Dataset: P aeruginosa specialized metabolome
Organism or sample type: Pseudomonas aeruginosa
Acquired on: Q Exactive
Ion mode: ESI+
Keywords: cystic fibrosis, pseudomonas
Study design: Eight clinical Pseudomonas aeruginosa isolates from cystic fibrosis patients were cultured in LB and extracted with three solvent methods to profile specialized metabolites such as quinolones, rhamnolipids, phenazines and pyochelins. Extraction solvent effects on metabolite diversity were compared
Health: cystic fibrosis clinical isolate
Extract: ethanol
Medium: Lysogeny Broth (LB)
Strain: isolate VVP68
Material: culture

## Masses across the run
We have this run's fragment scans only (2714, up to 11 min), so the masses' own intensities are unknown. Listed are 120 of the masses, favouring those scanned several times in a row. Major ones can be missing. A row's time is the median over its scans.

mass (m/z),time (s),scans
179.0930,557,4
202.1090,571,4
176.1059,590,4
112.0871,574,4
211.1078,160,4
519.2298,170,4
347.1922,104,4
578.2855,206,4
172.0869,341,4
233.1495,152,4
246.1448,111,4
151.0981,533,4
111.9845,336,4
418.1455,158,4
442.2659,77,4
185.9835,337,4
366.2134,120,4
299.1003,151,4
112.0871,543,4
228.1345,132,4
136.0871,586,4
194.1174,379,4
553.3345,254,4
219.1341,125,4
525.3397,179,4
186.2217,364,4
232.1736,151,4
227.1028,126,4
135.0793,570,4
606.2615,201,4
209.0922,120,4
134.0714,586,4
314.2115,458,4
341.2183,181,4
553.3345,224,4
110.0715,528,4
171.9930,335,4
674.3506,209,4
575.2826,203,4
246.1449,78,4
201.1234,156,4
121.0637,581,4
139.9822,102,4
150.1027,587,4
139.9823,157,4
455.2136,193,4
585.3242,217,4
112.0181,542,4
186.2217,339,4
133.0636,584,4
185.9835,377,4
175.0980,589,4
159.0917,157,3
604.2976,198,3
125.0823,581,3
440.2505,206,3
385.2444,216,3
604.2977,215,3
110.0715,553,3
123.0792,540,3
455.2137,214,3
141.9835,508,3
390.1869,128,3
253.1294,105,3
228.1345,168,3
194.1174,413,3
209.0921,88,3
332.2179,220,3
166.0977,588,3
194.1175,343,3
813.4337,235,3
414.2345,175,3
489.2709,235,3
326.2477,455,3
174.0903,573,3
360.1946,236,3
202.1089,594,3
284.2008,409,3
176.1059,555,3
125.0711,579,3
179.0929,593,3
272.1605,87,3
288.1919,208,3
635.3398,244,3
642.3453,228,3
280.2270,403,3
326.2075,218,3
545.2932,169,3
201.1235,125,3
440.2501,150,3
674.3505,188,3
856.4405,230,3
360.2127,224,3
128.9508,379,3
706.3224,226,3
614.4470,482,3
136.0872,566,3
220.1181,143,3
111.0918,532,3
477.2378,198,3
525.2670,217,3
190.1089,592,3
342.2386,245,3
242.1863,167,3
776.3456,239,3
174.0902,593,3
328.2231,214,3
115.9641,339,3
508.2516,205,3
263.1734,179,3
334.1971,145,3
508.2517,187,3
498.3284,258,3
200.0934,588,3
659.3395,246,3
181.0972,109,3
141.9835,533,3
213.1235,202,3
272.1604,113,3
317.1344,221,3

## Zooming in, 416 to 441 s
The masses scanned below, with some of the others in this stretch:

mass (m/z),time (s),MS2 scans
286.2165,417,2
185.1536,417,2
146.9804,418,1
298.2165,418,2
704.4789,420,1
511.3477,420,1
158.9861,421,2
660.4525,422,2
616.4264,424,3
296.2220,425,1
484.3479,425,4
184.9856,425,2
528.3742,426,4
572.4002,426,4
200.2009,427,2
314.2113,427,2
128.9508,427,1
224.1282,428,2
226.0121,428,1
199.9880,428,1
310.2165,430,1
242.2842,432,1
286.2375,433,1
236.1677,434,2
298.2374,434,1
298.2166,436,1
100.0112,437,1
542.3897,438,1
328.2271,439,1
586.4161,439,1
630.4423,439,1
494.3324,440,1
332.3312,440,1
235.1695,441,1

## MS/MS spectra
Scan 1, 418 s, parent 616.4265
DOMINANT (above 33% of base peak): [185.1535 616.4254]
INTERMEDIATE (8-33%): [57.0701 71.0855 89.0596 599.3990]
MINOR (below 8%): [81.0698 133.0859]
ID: [M+NH4]+ of C29H58O12; best candidate, uncertain: CCCCCCCCC(=O)OCCOCCOCCOCCOCCOCCOCCOCCOCCOCCO. Estimated probability 0.69. Class: Fatty Acyls.
Peak assignments: 616.4254 C29H62NO12+ (precursor); 599.3990 C29H59O12+; 185.1535 C11H21O2+; 133.0859 C6H13O3+; 89.0596 C4H9O2+; 81.0698 C6H9+; 71.0855 C5H11+; 57.0701 C4H9+
Ranked candidates for C29H58O12 [M+NH4]+: CCCCCCCCC(=O)OCCOCCOCCOCCOCCOCCOCCOCCOCCOCCO, p=0.69; none of these, p=0.31

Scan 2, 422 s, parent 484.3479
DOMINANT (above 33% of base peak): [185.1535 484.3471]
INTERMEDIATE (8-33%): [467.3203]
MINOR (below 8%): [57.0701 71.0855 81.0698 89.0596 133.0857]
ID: [M+NH4]+ of C23H46O9, probably CCCCCCCCC(=O)OCCOCCOCCOCCOCCOCCOCCO. Estimated probability 0.72. Class: Fatty Acyls.
Peak assignments: 484.3471 C23H50NO9+ (precursor); 467.3203 C23H47O9+; 185.1535 C11H21O2+; 89.0596 C4H9O2+; 71.0855 C5H11+; 57.0701 C4H9+
Ranked candidates for C23H46O9 [M+NH4]+: CCCCCCCCC(=O)OCCOCCOCCOCCOCCOCCOCCO, p=0.72; none of these, p=0.28

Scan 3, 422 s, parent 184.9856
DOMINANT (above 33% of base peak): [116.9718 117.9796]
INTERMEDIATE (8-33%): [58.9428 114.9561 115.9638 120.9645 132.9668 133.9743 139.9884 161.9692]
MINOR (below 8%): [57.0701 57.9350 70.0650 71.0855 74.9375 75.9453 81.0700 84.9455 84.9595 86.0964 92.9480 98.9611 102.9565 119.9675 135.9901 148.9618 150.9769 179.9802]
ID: Likely inorganic or metal-containing ion. Estimated probability 0.80.

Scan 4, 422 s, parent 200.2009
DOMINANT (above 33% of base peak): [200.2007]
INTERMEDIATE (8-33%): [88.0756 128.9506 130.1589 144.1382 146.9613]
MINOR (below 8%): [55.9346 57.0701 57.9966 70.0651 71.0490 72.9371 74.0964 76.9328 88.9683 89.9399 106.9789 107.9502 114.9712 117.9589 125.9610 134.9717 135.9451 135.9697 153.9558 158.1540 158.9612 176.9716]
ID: [M+H]+ of C12H25NO; best candidate, uncertain: N,N-dibutylbutanamide, CCCCN(CCCC)C(=O)CCC.

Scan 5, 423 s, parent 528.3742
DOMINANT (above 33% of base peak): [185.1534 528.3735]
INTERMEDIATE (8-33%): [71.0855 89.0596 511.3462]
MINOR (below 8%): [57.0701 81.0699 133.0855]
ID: [M+NH4]+ of C25H50O10; best candidate, uncertain: CCCCCCCCC(=O)OCCOCCOCCOCCOCCOCCOCCOCCO. Estimated probability 0.66. Class: Fatty Acyls.
Peak assignments: 528.3735 C25H54NO10+ (precursor); 511.3462 C25H51O10+; 185.1534 C11H21O2+; 89.0596 C4H9O2+; 71.0855 C5H11+; 57.0701 C4H9+
Ranked candidates for C25H50O10 [M+NH4]+: CCCCCCCCC(=O)OCCOCCOCCOCCOCCOCCOCCOCCO, p=0.66; none of these, p=0.34

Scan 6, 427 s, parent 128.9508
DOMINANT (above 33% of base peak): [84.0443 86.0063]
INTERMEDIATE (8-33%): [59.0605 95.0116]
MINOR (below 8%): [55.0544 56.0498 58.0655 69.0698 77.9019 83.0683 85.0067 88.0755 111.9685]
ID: No formula scored well. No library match.

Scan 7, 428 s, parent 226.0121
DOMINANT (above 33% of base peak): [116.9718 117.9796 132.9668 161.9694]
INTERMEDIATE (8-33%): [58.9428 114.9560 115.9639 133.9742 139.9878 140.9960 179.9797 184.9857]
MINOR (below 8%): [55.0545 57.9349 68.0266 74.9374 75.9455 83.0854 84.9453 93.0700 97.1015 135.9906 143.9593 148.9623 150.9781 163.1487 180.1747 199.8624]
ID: Likely inorganic or metal-containing ion. Estimated probability 0.80.

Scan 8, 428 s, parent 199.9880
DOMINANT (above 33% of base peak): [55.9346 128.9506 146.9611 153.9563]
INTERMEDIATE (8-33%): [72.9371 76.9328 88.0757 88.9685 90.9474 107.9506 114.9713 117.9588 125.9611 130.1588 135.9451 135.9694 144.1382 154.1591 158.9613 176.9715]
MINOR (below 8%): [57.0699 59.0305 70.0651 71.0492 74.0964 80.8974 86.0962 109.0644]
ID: Likely inorganic or metal-containing ion. Estimated probability 0.80.

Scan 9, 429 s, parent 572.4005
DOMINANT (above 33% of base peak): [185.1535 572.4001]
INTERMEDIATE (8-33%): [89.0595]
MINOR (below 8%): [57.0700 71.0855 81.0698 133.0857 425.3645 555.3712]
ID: [M+NH4]+ of C27H54O11, probably CCCCCCCCC(=O)OCCOCCOCCOCCOCCOCCOCCOCCOCCO. Estimated probability 0.71. Class: Fatty Acyls.
Peak assignments: 572.4001 C27H58NO11+ (precursor); 185.1535 C11H21O2+; 89.0595 C4H9O2+; 71.0855 C5H11+; 57.0700 C4H9+
Ranked candidates for C27H54O11 [M+NH4]+: CCCCCCCCC(=O)OCCOCCOCCOCCOCCOCCOCCOCCOCCO, p=0.71; none of these, p=0.29

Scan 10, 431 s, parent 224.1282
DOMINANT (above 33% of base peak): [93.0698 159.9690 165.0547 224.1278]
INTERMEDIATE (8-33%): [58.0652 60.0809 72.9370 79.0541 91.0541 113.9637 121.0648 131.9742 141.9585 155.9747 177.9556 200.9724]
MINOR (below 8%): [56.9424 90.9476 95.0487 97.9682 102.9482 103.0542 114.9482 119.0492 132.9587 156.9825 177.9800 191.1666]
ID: Ion formula probably C12H18NO3+.

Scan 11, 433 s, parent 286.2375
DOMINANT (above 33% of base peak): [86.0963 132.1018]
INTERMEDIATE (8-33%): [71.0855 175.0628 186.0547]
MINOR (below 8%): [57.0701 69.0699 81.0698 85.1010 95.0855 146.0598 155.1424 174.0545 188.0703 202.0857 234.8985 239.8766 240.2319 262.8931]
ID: Tentatively 2-(decanoylamino)hexanoic acid, CCCCCCCCCC(=O)NC(CCCC)C(=O)O or a related isomer (C16H31NO3, [M+H]+). Estimated probability 0.51. Class: Carboxylic acids and derivatives.
Peak assignments: 240.2319 C15H30NO+; 132.1018 C6H14NO2+; 86.0963 C5H12N+; 85.1010 C6H13+; 81.0698 C6H9+; 71.0855 C5H11+; 57.0701 C4H9+

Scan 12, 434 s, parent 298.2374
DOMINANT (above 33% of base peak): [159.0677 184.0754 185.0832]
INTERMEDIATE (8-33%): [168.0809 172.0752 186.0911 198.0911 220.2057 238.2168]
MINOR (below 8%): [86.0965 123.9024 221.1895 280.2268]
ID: Mass differences fit C2H4O2 to 238.2168. Fragments with one fitting formula: 86.0965 C5H12N+. No formula scored well. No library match.

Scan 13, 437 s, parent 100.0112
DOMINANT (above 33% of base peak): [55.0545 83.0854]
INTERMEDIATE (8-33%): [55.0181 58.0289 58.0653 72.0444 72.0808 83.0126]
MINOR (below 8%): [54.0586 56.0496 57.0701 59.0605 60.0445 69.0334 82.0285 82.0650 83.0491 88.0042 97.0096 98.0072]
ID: No formula scored well. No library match.

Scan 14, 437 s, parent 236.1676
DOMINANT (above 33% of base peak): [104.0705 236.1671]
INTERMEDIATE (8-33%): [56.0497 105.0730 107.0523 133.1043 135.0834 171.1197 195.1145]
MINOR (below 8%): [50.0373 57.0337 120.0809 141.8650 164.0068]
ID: Candidate ion formulas, none certain: C11H26NO2S+ 0.76. If right, neutral C11H25NO2S, [M+H]+. Under C11H26NO2S+: fragments: 171.1197 C10H19S+, 135.0834 C6H15OS+, 133.1043 C7H17S+, 107.0523 C4H11OS+, 104.0705 C4H10NO2+, 57.0337 C3H5O+, 56.0497 C3H6N+. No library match.

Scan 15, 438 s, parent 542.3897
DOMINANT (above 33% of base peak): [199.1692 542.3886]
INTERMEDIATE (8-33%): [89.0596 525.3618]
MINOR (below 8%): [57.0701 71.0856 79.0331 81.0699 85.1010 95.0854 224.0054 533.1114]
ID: [M+NH4]+ of C26H52O10, probably CCCCCCCCCC(=O)OCCOCCOCCOCCOCCOCCOCCOCCO. Estimated probability 0.70. Class: Fatty Acyls.
Peak assignments: 542.3886 C26H56NO10+ (precursor); 525.3618 C26H53O10+; 199.1692 C12H23O2+; 89.0596 C4H9O2+; 85.1010 C6H13+; 71.0856 C5H11+; 57.0701 C4H9+
Ranked candidates for C26H52O10 [M+NH4]+: CCCCCCCCCC(=O)OCCOCCOCCOCCOCCOCCOCCOCCO, p=0.70; none of these, p=0.30

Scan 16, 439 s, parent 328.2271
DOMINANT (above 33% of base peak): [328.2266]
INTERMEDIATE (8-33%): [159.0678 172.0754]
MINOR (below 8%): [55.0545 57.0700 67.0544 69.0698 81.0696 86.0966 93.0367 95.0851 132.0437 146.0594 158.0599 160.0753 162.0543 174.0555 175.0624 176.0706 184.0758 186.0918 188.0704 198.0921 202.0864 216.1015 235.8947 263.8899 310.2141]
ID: Likely formula C21H29NO2 ([M+H]+, ion C21H30NO2+). Estimated probability 0.79. Class: Quinolines and derivatives.
Peak assignments: 328.2266 C21H30NO2+ (precursor); 216.1015 C13H14NO2+; 202.0864 C12H12NO2+; 198.0921 C13H12NO+; 188.0704 C11H10NO2+; 186.0918 C12H12NO+; 184.0758 C12H10NO+; 176.0706 C10H10NO2+; 175.0624 C10H9NO2+•; 174.0555 C10H8NO2+; 172.0754 C11H10NO+; 162.0543 C9H8NO2+; 160.0753 C10H10NO+; 159.0678 C10H9NO+•; 158.0599 C10H8NO+; 146.0594 C9H8NO+; 132.0437 C8H6NO+; 95.0851 C7H11+; 86.0966 C5H12N+; 81.0696 C6H9+; 69.0698 C5H9+; 67.0544 C5H7+; 57.0700 C4H9+; 55.0545 C4H7+
Ranked candidates for C21H29NO2 [M+H]+: CCCCCCCCCCC=Cc1cc(=O)c2ccccc2n1O (in silico), p=0.06; 1-hydroxy-3-methyl-2-[(E)-undec-2-enyl]quinolin-4-one, CCCCCCCCC=CCc1c(C)c(=O)c2ccccc2n1O, p=0.05; none of these, p=0.89

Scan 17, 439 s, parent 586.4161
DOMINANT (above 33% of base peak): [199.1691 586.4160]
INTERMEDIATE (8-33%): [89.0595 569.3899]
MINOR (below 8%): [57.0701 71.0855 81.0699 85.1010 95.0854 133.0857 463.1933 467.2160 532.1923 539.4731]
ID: [M+NH4]+ of C28H56O11, probably CCCCCCCCCC(=O)OCCOCCOCCOCCOCCOCCOCCOCCOCCO. Estimated probability 0.71. Class: Fatty Acyls.
Peak assignments: 586.4160 C28H60NO11+ (precursor); 569.3899 C28H57O11+; 199.1691 C12H23O2+; 133.0857 C6H13O3+; 89.0595 C4H9O2+; 85.1010 C6H13+; 71.0855 C5H11+; 57.0701 C4H9+
Ranked candidates for C28H56O11 [M+NH4]+: CCCCCCCCCC(=O)OCCOCCOCCOCCOCCOCCOCCOCCOCCO, p=0.71; none of these, p=0.29

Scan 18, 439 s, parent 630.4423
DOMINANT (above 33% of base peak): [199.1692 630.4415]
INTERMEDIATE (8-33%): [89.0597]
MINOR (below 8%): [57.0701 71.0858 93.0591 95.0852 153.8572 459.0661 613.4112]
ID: [M+NH4]+ of C30H60O12, probably CCCCCCCCCC(=O)OCCOCCOCCOCCOCCOCCOCCOCCOCCOCCO. Estimated probability 0.72. Class: Fatty Acyls.
Peak assignments: 630.4415 C30H64NO12+ (precursor); 199.1692 C12H23O2+; 95.0852 C7H11+; 89.0597 C4H9O2+; 71.0858 C5H11+; 57.0701 C4H9+
Ranked candidates for C30H60O12 [M+NH4]+: CCCCCCCCCC(=O)OCCOCCOCCOCCOCCOCCOCCOCCOCCOCCO, p=0.72; none of these, p=0.28

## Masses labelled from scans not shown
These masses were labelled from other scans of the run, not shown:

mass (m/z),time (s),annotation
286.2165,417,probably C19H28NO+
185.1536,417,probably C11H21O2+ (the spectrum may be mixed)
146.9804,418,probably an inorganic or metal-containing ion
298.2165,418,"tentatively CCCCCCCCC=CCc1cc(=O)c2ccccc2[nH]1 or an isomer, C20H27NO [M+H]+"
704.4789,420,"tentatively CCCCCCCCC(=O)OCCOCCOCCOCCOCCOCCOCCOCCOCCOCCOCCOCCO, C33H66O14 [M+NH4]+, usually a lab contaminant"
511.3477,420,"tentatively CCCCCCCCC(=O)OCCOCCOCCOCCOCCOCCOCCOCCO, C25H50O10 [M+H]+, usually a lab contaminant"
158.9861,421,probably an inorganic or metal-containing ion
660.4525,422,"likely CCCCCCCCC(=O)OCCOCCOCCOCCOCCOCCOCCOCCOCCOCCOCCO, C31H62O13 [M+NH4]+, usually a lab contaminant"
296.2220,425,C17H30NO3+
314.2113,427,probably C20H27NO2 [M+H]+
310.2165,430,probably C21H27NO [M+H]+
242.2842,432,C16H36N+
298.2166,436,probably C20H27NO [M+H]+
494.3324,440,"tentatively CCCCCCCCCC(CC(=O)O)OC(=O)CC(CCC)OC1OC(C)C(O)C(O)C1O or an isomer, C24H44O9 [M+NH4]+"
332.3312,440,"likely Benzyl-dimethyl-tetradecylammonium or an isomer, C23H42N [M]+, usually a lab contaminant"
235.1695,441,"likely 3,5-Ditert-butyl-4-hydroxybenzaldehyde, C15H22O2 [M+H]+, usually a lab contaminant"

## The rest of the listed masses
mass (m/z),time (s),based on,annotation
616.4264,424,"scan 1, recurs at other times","tentatively CCCCCCCCC(=O)OCCOCCOCCOCCOCCOCCOCCOCCOCCOCCO, C29H58O12 [M+NH4]+, usually a lab contaminant (perhaps background, or a peak's tail)"
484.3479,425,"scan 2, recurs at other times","likely CCCCCCCCC(=O)OCCOCCOCCOCCOCCOCCOCCO, C23H46O9 [M+NH4]+, usually a lab contaminant (perhaps background, or a peak's tail)"
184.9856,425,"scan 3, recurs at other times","probably an inorganic or metal-containing ion (perhaps background, or a peak's tail)"
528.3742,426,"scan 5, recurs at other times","tentatively CCCCCCCCC(=O)OCCOCCOCCOCCOCCOCCOCCOCCO, C25H50O10 [M+NH4]+, usually a lab contaminant (perhaps background, or a peak's tail)"
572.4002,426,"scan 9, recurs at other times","likely CCCCCCCCC(=O)OCCOCCOCCOCCOCCOCCOCCOCCOCCO, C27H54O11 [M+NH4]+, usually a lab contaminant (perhaps background, or a peak's tail)"
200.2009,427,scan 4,"tentatively N,N-dibutylbutanamide, C12H25NO [M+H]+, usually a lab contaminant"
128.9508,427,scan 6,unknown
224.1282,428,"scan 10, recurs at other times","tentatively C12H18NO3+ (perhaps background, or a peak's tail)"
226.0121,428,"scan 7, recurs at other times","probably an inorganic or metal-containing ion (perhaps background, or a peak's tail)"
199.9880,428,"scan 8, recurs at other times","probably an inorganic or metal-containing ion (perhaps background, or a peak's tail)"
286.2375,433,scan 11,"tentatively 2-(decanoylamino)hexanoic acid or an isomer, C16H31NO3 [M+H]+"
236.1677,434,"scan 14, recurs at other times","unknown (perhaps background, or a peak's tail)"
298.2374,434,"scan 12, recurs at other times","unknown (perhaps background, or a peak's tail)"
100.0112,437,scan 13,unknown
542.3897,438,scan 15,"likely CCCCCCCCCC(=O)OCCOCCOCCOCCOCCOCCOCCOCCO, C26H52O10 [M+NH4]+, usually a lab contaminant"
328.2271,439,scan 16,probably C21H29NO2 [M+H]+
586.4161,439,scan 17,"likely CCCCCCCCCC(=O)OCCOCCOCCOCCOCCOCCOCCOCCOCCO, C28H56O11 [M+NH4]+, usually a lab contaminant"
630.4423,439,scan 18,"likely CCCCCCCCCC(=O)OCCOCCOCCOCCOCCOCCOCCOCCOCCOCCO, C30H60O12 [M+NH4]+, usually a lab contaminant"